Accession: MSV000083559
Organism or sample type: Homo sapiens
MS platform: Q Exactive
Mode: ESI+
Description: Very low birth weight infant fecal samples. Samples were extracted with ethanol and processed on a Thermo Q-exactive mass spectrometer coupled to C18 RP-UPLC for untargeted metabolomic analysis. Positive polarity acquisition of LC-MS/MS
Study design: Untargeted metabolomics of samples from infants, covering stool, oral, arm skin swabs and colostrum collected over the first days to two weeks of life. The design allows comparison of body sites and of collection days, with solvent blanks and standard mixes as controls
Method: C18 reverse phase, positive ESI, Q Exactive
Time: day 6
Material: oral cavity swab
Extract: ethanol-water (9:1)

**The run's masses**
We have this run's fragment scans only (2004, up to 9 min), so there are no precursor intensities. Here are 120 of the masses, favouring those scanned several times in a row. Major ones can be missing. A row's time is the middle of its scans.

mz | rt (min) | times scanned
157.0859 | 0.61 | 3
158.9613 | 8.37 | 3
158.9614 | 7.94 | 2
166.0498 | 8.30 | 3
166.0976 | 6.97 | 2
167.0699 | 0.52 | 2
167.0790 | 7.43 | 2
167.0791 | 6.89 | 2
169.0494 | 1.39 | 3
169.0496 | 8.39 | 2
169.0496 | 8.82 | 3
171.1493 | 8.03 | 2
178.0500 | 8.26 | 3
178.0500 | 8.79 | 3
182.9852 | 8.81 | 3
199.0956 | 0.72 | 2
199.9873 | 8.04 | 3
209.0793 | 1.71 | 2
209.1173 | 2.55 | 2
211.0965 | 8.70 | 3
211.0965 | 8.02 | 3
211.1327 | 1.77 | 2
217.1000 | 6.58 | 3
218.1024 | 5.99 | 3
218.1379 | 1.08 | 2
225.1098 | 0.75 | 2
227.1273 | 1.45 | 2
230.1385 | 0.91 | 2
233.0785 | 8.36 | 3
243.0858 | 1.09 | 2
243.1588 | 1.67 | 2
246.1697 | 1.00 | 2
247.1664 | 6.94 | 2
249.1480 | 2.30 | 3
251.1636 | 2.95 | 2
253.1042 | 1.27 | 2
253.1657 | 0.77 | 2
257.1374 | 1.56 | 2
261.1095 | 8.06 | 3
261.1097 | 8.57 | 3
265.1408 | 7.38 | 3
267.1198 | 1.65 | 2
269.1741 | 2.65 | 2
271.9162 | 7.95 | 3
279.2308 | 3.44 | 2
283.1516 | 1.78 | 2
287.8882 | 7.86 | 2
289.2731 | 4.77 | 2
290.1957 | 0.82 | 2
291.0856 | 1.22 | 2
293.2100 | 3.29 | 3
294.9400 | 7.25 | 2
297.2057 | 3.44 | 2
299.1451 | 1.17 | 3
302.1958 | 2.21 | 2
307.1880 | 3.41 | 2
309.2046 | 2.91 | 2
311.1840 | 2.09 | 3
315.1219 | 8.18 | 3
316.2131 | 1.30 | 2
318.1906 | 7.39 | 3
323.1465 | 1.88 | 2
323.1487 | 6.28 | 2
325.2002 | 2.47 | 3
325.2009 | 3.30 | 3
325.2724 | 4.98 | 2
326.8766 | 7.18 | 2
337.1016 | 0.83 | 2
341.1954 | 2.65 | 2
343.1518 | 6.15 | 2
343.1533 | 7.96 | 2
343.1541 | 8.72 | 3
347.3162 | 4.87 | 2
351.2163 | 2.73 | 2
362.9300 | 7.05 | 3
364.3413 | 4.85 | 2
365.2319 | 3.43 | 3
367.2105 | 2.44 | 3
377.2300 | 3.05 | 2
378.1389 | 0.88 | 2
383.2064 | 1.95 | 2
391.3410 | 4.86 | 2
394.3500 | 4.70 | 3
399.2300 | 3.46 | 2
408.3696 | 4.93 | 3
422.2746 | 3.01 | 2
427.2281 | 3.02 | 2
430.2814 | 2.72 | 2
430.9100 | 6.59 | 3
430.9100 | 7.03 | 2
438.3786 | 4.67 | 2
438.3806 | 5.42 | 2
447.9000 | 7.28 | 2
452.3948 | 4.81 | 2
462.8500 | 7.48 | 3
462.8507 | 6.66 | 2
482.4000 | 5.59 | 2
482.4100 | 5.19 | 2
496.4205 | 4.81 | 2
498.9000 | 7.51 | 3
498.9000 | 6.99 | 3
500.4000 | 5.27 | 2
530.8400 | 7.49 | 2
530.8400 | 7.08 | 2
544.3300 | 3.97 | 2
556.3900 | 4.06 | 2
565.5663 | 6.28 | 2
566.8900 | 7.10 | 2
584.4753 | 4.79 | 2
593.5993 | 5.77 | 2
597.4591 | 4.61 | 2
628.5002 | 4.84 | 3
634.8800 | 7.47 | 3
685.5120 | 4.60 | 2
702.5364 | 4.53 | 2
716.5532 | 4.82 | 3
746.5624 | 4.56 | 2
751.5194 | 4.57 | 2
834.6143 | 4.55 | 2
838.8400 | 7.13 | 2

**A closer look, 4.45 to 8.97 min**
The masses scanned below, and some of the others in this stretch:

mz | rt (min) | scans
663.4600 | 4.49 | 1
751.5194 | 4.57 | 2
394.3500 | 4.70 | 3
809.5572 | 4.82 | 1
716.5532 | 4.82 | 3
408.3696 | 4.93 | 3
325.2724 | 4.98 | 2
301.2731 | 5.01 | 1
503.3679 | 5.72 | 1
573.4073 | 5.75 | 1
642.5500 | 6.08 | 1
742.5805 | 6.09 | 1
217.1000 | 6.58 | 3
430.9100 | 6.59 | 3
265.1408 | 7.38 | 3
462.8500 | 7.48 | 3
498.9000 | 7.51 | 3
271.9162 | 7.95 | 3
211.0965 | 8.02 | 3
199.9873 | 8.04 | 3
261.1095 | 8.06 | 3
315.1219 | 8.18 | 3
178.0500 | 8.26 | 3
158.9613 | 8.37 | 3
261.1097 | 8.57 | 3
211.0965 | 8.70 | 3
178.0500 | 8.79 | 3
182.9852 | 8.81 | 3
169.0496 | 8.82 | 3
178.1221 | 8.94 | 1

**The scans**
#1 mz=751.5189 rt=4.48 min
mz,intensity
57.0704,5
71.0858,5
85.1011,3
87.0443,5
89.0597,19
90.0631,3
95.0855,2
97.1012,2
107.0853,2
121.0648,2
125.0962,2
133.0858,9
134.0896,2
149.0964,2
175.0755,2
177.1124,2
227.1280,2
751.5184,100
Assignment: Ion C37H76NaO13+, likely [M+Na]+ of C37H76O13; structure open. This ion alone may not settle the call.
Fragment ions:
- 57.0704 C4H9+
- 71.0858 C5H11+
- 85.1011 C6H13+
- 87.0443 C4H7O2+
- 89.0597 C4H9O2+
- 95.0855 C7H11+
- 97.1012 C7H13+
- 107.0853 C8H11+
- 121.0648 C8H9O+
- 133.0858 C6H13O3+
- 149.0964 C10H13O+
- 175.0755 C11H11O2+
- 177.1124 C8H17O4+
- 227.1280 C12H19O4+
- 751.5184 precursor

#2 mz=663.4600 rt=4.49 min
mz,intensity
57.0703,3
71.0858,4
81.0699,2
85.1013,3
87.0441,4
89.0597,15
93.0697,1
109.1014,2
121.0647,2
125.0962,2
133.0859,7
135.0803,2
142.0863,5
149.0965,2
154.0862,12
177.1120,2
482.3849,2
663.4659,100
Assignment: Best ion formula, uncertain: C33H68NaO11+. This ion alone may not settle the call.
Fragment ions:
- 57.0703 C4H9+
- 71.0858 C5H11+
- 81.0699 C6H9+
- 85.1013 C6H13+
- 87.0441 C4H7O2+
- 89.0597 C4H9O2+
- 93.0697 C7H9+
- 109.1014 C8H13+
- 121.0647 C8H9O+
- 133.0859 C6H13O3+
- 149.0965 C10H13O+
- 177.1120 C8H17O4+
- 663.4659 precursor

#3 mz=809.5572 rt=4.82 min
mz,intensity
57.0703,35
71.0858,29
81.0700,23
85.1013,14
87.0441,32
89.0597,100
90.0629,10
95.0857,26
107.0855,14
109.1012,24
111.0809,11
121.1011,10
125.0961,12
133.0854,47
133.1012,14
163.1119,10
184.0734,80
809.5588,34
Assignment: Fragments with one fitting formula: 133.1012 C10H13+, 111.0809 C7H11O+, 109.1012 C8H13+, 107.0855 C8H11+, 95.0857 C7H11+, 89.0597 C4H9O2+, 87.0441 C4H7O2+, 85.1013 C6H13+, 81.0700 C6H9+, 71.0858 C5H11+, 57.0703 C4H9+. Often a marker: 89.0597 (polyethylene glycol unit); isomers are possible.

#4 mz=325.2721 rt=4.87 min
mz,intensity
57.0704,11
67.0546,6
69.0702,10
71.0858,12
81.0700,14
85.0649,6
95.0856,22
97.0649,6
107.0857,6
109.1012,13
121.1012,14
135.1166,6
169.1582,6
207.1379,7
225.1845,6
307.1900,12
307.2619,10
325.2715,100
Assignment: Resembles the [M+H-H2O]+ spectrum of FA 16:1 (m/z 237.2213); the precursor differs by +C4H8O2. 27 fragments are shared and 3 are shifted. That gives C20H37O3+. The link is tentative.
Fragment ions:
- 57.0704 C4H9+
- 67.0546 C5H7+
- 69.0702 C5H9+
- 71.0858 C5H11+
- 81.0700 C6H9+
- 85.0649 C5H9O+
- 95.0856 C7H11+
- 97.0649 C6H9O+
- 107.0857 C8H11+
- 109.1012 C8H13+
- 135.1166 C10H15+
- 225.1845 C14H25O2+
- 307.2619 C20H35O2+ (loss of H2O)
- 325.2715 precursor

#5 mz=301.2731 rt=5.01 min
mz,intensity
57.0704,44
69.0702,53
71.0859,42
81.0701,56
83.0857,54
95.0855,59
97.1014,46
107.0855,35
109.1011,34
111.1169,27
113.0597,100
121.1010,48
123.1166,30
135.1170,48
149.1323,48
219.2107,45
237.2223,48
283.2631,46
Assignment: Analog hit: 16-hydroxypalmitic acid | O=C(O)CCCCCCCCCCCCCCCO | [M+H]+ | delta +28.0313 | +C2H4. 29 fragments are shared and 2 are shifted. Likely C18H36O3, observed as [M+H]+. The scaffold is a hypothesis.
Fragment ions:
- 57.0704 C4H9+
- 69.0702 C5H9+
- 71.0859 C5H11+
- 81.0701 C6H9+
- 83.0857 C6H11+
- 95.0855 C7H11+
- 97.1014 C7H13+
- 107.0855 C8H11+
- 109.1011 C8H13+
- 111.1169 C8H15+
- 123.1166 C9H15+
- 135.1170 C10H15+
- 149.1323 C11H17+
- 219.2107 C16H27+
- 237.2223 C16H29O+
- 283.2631 C18H35O2+ (loss of H2O)

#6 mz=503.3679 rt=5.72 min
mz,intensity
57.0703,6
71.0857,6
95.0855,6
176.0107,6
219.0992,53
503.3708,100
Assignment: Fragments with one fitting formula: 95.0855 C7H11+, 71.0857 C5H11+, 57.0703 C4H9+.

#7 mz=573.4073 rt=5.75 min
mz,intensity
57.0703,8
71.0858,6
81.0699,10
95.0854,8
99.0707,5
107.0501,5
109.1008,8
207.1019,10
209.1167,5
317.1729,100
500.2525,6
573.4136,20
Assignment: Ion C33H58NaO6+, likely [M+Na]+ of C33H58O6; structure open.
Fragment ions:
- 57.0703 C4H9+
- 71.0858 C5H11+
- 81.0699 C6H9+
- 95.0854 C7H11+
- 107.0501 C7H7O+
- 109.1008 C8H13+
- 207.1019 C12H15O3+
- 209.1167 C12H17O3+
- 317.1729 C17H26NaO4+
- 573.4136 precursor

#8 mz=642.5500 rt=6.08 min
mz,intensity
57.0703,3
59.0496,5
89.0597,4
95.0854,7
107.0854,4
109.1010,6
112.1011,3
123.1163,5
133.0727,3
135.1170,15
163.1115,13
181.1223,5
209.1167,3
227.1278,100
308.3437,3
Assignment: Fragments with one fitting formula: 135.1170 C10H15+, 109.1010 C8H13+, 95.0854 C7H11+.

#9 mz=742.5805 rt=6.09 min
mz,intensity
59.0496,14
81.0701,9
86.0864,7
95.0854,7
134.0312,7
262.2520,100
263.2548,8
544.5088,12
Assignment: Ion C42H80NO9+, likely [M+H]+ of C42H79NO9; structure open.
Fragment ions:
- 59.0496 C3H7O+
- 81.0701 C6H9+
- 95.0854 C7H11+
- 262.2520 C18H32N+
- 544.5088 C36H66NO2+

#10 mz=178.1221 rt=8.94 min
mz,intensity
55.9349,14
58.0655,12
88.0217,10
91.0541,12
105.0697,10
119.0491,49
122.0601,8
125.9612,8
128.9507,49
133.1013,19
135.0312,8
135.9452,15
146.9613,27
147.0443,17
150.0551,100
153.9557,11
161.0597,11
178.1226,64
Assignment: Ion C11H16NO+, likely [M+H]+ of C11H15NO; structure open. Much of the strong signal is not assigned to this ion.

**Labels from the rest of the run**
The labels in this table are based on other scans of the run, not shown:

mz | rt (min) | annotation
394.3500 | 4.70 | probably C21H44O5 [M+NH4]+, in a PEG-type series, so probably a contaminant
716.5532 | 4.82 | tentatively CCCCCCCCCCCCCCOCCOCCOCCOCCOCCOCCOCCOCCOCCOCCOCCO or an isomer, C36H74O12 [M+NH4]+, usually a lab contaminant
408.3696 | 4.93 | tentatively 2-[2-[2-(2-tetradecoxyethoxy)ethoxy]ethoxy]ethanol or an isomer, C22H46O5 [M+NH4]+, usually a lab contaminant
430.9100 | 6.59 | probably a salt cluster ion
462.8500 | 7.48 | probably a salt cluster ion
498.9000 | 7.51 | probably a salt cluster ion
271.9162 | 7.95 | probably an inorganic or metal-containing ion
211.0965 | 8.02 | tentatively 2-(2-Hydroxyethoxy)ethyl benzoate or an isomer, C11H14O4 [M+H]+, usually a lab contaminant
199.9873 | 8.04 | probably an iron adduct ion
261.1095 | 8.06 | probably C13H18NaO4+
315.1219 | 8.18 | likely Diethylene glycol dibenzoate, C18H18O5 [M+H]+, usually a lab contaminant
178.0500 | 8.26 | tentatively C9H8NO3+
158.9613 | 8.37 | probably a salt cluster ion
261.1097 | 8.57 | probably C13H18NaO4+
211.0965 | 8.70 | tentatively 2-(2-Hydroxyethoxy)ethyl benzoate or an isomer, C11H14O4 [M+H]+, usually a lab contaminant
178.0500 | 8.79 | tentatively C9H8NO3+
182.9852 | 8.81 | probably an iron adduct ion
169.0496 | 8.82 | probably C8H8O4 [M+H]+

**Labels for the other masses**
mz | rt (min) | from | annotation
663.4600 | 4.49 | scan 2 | tentatively C33H68NaO11+
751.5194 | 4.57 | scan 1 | probably C37H76O13 [M+Na]+
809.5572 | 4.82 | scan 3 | no label
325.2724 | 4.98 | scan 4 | C20H37O3+
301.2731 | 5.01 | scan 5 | probably C18H36O3 [M+H]+
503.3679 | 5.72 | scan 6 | no label
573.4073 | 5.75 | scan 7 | probably C33H58O6 [M+Na]+
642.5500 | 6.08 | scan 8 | no label
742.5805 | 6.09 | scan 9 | probably C42H79NO9 [M+H]+
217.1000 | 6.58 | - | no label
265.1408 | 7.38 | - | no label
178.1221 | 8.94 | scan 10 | probably C11H15NO [M+H]+ (the spectrum may be mixed)